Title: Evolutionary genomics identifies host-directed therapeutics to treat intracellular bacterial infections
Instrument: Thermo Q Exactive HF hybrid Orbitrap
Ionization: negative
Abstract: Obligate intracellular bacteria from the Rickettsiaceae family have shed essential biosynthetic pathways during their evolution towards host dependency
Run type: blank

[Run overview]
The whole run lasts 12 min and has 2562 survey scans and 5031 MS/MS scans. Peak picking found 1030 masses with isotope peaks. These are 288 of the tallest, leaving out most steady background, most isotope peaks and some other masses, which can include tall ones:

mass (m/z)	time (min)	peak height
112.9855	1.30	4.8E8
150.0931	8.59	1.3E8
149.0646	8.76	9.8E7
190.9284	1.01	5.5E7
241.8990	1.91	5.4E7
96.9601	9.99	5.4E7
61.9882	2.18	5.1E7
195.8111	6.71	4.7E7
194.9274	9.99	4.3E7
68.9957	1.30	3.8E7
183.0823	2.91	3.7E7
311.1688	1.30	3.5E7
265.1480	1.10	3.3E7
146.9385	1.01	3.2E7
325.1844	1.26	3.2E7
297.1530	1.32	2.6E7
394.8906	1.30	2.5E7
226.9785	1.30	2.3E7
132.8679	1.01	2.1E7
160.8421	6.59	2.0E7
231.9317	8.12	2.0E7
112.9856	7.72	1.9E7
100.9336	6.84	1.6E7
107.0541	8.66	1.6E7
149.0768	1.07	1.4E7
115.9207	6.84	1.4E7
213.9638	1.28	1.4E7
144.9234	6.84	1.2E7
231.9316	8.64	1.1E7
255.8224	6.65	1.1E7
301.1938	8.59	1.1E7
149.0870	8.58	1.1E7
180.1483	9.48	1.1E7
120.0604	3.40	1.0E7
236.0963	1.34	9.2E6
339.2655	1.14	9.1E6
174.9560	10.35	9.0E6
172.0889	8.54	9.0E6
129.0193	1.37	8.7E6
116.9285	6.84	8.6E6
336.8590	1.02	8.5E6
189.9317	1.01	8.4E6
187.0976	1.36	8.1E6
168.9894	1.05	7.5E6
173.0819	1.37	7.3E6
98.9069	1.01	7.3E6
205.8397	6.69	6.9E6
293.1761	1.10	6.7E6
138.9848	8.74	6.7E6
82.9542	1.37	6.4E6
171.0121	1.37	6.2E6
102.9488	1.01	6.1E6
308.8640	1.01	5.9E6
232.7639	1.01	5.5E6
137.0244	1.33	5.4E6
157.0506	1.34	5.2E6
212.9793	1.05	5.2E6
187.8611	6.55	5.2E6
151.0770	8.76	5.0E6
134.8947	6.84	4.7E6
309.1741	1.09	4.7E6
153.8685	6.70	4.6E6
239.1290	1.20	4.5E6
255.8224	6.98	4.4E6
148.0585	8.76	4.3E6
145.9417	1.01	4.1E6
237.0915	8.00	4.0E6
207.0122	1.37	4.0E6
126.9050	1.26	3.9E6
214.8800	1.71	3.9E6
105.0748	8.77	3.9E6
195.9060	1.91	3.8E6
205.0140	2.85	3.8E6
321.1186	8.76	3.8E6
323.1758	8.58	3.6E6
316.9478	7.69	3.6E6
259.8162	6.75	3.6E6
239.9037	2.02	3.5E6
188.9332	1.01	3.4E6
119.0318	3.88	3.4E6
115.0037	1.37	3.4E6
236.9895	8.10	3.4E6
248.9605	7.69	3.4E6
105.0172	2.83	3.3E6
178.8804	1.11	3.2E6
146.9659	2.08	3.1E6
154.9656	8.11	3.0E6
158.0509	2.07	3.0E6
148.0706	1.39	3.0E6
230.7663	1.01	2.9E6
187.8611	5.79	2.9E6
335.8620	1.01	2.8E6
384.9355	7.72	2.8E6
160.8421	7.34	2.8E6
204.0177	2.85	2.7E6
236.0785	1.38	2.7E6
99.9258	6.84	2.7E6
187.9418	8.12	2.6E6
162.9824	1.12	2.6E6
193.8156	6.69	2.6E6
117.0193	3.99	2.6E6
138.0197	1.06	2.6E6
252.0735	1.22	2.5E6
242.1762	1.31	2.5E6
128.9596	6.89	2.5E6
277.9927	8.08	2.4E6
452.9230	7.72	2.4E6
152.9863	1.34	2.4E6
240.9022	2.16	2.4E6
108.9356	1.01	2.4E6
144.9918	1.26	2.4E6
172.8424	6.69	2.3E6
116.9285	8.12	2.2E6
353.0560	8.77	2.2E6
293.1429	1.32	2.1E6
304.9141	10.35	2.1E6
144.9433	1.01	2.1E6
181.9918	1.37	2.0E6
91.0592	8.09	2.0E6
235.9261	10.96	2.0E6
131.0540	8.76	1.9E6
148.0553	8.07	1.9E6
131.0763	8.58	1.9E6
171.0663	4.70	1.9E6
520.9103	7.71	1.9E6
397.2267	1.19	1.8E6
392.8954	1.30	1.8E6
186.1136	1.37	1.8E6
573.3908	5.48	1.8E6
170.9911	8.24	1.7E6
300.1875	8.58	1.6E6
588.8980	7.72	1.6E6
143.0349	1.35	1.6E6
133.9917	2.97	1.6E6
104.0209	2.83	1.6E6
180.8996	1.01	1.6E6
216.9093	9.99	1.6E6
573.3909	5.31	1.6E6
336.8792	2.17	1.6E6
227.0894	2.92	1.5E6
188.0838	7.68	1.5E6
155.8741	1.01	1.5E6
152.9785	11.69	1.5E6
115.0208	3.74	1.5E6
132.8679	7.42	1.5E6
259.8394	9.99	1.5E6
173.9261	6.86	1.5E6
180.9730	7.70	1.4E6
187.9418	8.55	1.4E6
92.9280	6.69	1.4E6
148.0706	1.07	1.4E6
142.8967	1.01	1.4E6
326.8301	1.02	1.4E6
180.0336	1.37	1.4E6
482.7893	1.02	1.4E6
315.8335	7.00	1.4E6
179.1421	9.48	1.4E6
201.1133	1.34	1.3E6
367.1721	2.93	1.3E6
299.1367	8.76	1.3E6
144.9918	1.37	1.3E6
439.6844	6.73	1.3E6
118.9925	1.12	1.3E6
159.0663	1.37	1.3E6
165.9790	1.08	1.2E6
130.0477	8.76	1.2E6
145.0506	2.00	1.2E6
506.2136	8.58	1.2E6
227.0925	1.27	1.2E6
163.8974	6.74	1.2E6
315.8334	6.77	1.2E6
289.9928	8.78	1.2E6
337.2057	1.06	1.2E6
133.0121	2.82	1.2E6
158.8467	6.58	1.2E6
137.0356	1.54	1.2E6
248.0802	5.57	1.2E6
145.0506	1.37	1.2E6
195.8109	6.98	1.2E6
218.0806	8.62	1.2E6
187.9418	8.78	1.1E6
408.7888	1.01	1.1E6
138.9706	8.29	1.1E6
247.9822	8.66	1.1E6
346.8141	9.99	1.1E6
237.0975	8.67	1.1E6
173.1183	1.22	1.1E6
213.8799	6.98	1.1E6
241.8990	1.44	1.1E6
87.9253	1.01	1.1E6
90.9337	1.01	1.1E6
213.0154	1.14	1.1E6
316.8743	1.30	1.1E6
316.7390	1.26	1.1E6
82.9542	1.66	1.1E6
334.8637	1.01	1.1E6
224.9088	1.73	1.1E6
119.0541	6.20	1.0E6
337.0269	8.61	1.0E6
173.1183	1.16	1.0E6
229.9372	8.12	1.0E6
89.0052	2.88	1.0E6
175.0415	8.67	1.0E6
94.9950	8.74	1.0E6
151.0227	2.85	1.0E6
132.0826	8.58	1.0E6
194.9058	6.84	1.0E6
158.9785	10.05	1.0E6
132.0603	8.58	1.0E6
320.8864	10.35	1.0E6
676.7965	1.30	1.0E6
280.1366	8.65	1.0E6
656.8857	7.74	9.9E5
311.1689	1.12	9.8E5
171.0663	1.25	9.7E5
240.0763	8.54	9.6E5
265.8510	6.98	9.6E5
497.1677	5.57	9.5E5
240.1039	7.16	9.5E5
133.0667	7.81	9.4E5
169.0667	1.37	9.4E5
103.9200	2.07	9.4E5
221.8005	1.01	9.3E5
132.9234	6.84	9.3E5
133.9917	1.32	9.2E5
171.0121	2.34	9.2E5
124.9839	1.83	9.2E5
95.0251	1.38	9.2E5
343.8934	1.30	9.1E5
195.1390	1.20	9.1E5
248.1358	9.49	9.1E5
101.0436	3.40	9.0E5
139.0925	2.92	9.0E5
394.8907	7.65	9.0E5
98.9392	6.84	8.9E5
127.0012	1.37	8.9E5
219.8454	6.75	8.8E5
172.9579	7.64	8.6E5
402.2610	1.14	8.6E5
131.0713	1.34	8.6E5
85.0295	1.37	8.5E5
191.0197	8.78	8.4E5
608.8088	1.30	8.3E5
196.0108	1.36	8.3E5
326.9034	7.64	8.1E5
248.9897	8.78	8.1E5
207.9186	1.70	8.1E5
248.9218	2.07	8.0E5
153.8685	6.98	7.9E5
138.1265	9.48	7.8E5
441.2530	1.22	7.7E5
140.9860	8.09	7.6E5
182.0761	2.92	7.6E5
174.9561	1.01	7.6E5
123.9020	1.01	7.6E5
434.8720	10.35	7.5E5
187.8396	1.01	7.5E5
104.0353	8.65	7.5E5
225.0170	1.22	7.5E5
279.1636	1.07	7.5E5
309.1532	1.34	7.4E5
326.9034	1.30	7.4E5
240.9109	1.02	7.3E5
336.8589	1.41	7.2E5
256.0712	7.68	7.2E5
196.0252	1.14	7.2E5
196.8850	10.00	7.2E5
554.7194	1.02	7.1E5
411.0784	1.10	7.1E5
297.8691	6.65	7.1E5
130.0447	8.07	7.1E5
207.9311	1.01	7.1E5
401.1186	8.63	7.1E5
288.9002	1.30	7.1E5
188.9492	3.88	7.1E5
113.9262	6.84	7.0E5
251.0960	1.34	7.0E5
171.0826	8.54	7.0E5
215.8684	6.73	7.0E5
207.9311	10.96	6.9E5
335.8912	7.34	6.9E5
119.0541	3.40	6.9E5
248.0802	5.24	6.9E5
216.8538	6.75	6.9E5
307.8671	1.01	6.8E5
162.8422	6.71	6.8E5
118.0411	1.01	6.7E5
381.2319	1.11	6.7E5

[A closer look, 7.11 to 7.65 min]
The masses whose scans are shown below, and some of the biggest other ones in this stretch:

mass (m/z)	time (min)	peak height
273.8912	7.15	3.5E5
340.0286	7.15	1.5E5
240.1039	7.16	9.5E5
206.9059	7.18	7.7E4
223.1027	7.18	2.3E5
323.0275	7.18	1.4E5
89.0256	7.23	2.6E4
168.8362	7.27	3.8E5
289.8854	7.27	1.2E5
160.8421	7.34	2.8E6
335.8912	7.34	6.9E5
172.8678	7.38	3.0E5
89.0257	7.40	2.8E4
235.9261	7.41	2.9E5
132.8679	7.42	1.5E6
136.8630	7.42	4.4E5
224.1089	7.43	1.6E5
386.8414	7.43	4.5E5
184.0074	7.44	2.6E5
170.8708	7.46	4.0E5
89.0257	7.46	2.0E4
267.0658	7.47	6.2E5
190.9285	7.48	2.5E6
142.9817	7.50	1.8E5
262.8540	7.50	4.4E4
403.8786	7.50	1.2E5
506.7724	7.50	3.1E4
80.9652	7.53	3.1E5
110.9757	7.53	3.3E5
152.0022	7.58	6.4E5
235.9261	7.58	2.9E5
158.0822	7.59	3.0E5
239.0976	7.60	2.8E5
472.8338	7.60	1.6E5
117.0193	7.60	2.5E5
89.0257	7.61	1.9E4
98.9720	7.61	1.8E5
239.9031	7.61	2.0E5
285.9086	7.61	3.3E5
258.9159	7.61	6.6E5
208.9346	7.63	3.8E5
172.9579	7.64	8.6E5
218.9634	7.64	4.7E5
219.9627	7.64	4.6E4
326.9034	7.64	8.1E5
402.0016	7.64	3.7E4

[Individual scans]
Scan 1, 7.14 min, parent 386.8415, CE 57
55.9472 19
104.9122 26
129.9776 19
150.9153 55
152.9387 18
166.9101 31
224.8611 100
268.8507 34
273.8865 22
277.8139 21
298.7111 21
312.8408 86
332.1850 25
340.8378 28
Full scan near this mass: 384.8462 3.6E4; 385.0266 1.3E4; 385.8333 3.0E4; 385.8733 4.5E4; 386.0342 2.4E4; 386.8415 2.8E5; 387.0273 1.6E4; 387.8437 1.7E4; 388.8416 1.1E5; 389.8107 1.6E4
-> Likely inorganic or metal-containing ion. Estimated probability 0.80.

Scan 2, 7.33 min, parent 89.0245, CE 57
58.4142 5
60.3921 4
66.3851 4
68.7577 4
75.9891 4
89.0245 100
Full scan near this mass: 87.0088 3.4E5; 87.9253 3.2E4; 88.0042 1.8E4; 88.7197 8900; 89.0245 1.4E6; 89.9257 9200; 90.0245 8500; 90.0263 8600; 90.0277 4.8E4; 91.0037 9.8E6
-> Composition C3H5O3-; not identified further. A better scan would help confirm this.

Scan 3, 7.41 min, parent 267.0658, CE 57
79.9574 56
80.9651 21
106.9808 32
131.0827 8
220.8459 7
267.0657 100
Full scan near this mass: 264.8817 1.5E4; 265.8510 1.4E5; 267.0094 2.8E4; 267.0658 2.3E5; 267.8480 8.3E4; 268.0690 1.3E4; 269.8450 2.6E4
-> Likely formula C8H16N2O6S ([M-H]-, ion C8H15N2O6S-). Estimated probability 0.97.
Peaks: 80.9651 = HO3S-; 106.9808 = C2H3O3S-; 131.0827 = C5H11N2O2-; 267.0657 = C8H15N2O6S- precursor
Ranked candidates for C8H16N2O6S [M-H]-: O=CN(CCO)CCN(C=O)CCS(=O)(=O)O: 0.48; none of these: 0.52

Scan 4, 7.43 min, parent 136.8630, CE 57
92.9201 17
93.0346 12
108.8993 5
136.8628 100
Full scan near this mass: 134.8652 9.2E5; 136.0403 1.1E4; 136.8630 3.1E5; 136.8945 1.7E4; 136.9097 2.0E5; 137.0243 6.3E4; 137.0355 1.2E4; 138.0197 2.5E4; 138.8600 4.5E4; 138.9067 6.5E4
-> Likely inorganic or metal-containing ion. A better scan would help confirm this. Estimated probability 0.78.

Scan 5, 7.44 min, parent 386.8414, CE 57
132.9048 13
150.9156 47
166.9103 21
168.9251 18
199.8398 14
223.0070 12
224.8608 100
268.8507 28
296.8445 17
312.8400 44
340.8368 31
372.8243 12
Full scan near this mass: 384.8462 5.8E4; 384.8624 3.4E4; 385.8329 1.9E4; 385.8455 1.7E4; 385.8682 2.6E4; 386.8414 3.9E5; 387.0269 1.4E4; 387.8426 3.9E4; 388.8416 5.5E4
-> Likely inorganic or metal-containing ion. Estimated probability 0.80.

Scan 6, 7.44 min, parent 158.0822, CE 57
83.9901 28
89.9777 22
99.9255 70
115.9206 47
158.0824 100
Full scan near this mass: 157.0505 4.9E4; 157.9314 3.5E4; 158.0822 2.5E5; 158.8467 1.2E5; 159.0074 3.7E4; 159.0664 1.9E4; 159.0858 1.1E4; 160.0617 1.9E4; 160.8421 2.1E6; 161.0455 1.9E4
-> Best ion formula, uncertain: C7H12NO3-. Some main peaks are unassigned, so the spectrum may be mixed.

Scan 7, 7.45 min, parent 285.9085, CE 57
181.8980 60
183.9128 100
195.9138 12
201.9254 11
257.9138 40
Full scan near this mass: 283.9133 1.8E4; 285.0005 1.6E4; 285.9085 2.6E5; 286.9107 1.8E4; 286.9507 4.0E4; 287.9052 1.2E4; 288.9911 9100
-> Likely inorganic or metal-containing ion. Estimated probability 0.80.

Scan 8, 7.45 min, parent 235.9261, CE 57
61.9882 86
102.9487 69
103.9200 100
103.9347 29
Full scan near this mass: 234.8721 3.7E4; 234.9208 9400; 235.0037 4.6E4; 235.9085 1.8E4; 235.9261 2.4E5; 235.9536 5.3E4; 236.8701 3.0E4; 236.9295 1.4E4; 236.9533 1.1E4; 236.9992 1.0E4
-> Likely inorganic or metal-containing ion. Estimated probability 0.80.

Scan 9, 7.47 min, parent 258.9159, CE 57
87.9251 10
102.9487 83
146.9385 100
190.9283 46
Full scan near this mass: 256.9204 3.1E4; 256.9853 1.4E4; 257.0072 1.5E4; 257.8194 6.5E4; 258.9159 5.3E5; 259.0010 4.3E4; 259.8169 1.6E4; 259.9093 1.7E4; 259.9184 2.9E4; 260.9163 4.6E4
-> Likely inorganic or metal-containing ion. Estimated probability 0.80.

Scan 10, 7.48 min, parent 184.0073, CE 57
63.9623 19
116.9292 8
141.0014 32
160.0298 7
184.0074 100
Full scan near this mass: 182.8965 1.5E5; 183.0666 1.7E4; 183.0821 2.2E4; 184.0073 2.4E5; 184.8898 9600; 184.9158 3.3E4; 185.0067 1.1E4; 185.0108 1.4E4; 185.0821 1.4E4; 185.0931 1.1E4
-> Likely formula C7H7NO3S ([M-H]-, ion C7H6NO3S-). Estimated probability 0.99.
Peaks: 141.0014 = C6H5O2S-; 184.0074 = C7H6NO3S- precursor
Ranked candidates for C7H7NO3S [M-H]-: benzenesulfonylformamide, NC(=O)S(=O)(=O)c1ccccc1: 0.13; none of these: 0.87

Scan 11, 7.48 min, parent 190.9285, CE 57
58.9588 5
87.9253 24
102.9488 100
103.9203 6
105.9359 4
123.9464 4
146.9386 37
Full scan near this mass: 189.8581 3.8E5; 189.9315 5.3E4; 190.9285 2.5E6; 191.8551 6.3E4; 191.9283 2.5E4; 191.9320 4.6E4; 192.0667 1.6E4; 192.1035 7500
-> Likely inorganic or metal-containing ion. Estimated probability 0.80.

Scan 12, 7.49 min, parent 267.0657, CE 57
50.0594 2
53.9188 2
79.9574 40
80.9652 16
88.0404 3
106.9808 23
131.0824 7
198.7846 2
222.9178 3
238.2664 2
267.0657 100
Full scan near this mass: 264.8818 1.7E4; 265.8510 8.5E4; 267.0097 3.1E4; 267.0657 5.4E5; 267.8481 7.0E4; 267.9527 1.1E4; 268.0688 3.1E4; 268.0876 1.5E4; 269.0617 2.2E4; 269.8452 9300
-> Likely formula C8H16N2O6S ([M-H]-, ion C8H15N2O6S-). Estimated probability 0.96.
Peaks: 80.9652 = HO3S-; 88.0404 = C3H6NO2-; 106.9808 = C2H3O3S-; 131.0824 = C5H11N2O2-; 267.0657 = C8H15N2O6S- precursor
Ranked candidates for C8H16N2O6S [M-H]-: O=CN(CCO)CCN(C=O)CCS(=O)(=O)O: 0.48; none of these: 0.52

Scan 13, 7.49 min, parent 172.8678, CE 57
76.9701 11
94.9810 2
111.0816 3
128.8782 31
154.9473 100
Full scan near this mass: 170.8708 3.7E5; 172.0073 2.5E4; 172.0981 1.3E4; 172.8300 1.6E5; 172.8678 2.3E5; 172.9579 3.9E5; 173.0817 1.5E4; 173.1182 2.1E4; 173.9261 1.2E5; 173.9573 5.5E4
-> Likely inorganic or metal-containing ion. Estimated probability 0.80. The spectrum may be mixed.

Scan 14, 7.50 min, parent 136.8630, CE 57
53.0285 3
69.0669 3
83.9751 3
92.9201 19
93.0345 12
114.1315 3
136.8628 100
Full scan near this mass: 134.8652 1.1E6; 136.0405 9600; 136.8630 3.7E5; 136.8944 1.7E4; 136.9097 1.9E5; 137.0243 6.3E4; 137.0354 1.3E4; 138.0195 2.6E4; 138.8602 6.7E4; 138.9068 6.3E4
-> Likely inorganic or metal-containing ion. A better scan would help confirm this. Estimated probability 0.78.

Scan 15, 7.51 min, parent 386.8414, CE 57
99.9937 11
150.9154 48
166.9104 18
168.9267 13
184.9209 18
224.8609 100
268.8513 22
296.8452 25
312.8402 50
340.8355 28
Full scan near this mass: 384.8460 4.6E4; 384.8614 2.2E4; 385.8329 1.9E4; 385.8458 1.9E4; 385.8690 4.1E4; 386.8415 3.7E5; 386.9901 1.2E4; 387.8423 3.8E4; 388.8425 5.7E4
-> Likely inorganic or metal-containing ion. Estimated probability 0.80.

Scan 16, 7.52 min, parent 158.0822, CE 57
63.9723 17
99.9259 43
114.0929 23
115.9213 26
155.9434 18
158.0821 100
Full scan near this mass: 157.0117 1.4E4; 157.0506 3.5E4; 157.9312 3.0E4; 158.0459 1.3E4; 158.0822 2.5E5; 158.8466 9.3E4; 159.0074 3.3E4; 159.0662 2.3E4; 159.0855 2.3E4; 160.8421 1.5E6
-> Best ion formula, uncertain: C7H12NO3-.

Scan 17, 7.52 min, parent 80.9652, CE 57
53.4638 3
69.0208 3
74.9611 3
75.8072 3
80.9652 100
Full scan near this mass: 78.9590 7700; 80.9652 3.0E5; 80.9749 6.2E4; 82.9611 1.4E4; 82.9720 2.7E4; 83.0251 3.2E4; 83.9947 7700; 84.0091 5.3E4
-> Best ion formula, uncertain: HO3S-. Possibly formed in the source.

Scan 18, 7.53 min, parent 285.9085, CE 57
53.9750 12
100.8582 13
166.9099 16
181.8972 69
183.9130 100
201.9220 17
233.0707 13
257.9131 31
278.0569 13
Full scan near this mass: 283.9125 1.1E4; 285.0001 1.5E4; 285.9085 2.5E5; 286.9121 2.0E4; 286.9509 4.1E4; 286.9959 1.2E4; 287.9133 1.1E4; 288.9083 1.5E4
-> Likely inorganic or metal-containing ion. Estimated probability 0.80.

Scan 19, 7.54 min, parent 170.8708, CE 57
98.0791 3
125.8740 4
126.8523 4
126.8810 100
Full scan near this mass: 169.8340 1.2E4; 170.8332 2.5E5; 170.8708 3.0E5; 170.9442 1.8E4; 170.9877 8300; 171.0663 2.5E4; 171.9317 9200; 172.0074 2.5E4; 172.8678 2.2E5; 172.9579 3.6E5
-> Likely inorganic or metal-containing ion. A better scan would help confirm this. Estimated probability 0.78. The spectrum may be mixed.

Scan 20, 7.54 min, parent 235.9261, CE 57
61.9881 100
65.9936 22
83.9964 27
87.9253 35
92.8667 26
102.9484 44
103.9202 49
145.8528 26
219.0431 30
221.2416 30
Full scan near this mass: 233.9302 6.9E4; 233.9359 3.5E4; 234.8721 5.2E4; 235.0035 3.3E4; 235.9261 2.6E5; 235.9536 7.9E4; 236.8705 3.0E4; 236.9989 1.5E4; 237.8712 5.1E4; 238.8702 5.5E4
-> Likely inorganic or metal-containing ion. A better scan would help confirm this. Estimated probability 0.78.

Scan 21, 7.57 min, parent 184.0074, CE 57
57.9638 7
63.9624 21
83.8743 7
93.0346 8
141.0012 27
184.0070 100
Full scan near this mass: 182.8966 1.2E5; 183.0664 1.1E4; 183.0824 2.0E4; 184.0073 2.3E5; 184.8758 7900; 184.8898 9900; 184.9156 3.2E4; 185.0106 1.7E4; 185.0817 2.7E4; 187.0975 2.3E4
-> Likely formula C7H7NO3S ([M-H]-, ion C7H6NO3S-). Estimated probability 0.93.
Peaks: 93.0346 = C6H5O-; 141.0012 = C6H5O2S-; 184.0070 = C7H6NO3S- precursor
Ranked candidates for C7H7NO3S [M-H]-: 4-(oxaziridin-3-yl)benzenesulfinic acid, O=S(O)c1ccc(C2NO2)cc1: 0.24; 3-sulfonylcyclohexa-1,5-diene-1-carboxamide, NC(=O)C1=CC(=S(=O)=O)CC=C1: 0.06; 3-(benzenesulfonyl)oxaziridine, O=S(=O)(c1ccccc1)C1NO1: 0.06; none of these: 0.64

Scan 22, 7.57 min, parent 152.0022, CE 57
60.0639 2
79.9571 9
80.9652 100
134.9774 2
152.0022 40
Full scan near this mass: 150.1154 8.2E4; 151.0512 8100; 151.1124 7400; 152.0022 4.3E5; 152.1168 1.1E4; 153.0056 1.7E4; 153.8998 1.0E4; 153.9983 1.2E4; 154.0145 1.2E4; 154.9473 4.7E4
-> Likely formula C3H7NO4S ([M-H]-, ion C3H6NO4S-). Estimated probability 0.92. Class: Organic sulfonic acids and derivatives.
Peaks: 80.9652 = HO3S-; 152.0022 = C3H6NO4S- precursor

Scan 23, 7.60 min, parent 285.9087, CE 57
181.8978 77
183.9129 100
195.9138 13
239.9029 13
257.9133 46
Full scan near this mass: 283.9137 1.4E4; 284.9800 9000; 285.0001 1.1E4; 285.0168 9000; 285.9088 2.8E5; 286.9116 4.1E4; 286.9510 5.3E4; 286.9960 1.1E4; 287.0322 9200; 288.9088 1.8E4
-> Likely inorganic or metal-containing ion. Estimated probability 0.80.

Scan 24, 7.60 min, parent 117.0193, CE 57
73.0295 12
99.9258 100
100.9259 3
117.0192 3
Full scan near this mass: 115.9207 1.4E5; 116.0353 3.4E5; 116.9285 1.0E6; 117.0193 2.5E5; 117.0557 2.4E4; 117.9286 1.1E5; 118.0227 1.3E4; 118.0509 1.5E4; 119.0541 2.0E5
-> Likely formula C4H6O4 ([M-H]-, ion C4H5O4-). The spectrum may be mixed.

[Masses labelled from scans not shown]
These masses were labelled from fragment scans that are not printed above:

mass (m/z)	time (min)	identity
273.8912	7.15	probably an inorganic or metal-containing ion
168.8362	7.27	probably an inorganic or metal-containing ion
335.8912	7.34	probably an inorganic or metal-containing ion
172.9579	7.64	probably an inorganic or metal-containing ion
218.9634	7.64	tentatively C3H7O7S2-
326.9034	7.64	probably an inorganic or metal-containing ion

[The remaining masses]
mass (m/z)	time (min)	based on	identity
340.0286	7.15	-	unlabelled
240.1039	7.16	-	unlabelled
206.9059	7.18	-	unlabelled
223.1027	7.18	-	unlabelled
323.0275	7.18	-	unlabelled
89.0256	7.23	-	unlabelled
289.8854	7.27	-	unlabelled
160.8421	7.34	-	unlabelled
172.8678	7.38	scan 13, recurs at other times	probably an inorganic or metal-containing ion (perhaps background, or a peak's tail)
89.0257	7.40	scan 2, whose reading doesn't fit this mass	unlabelled
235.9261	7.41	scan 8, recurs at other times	probably an inorganic or metal-containing ion (perhaps background, or a peak's tail)
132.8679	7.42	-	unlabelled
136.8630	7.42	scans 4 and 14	probably an inorganic or metal-containing ion
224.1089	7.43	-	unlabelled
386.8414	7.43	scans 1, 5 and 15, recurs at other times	probably an inorganic or metal-containing ion (perhaps background, or a peak's tail)
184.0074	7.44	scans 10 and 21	probably C7H7NO3S [M-H]-
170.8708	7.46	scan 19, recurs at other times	probably an inorganic or metal-containing ion (perhaps background, or a peak's tail)
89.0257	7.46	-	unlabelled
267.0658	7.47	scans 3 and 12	probably C8H16N2O6S [M-H]-
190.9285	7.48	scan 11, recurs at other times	probably an inorganic or metal-containing ion (perhaps background, or a peak's tail)
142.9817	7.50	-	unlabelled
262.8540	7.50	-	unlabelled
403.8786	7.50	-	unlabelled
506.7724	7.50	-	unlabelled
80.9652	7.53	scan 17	tentatively HO3S-
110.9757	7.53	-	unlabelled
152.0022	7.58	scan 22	probably C3H7NO4S [M-H]-
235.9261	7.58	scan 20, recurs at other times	probably an inorganic or metal-containing ion (perhaps background, or a peak's tail)
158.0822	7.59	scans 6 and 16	tentatively C7H12NO3- (the spectrum may be mixed)
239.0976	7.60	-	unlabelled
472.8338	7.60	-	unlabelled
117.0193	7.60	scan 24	probably C4H6O4 [M-H]- (the spectrum may be mixed)
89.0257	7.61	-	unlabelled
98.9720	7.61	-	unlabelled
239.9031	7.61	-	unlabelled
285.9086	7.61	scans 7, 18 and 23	probably an inorganic or metal-containing ion
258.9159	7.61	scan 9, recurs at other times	probably an inorganic or metal-containing ion (perhaps background, or a peak's tail)
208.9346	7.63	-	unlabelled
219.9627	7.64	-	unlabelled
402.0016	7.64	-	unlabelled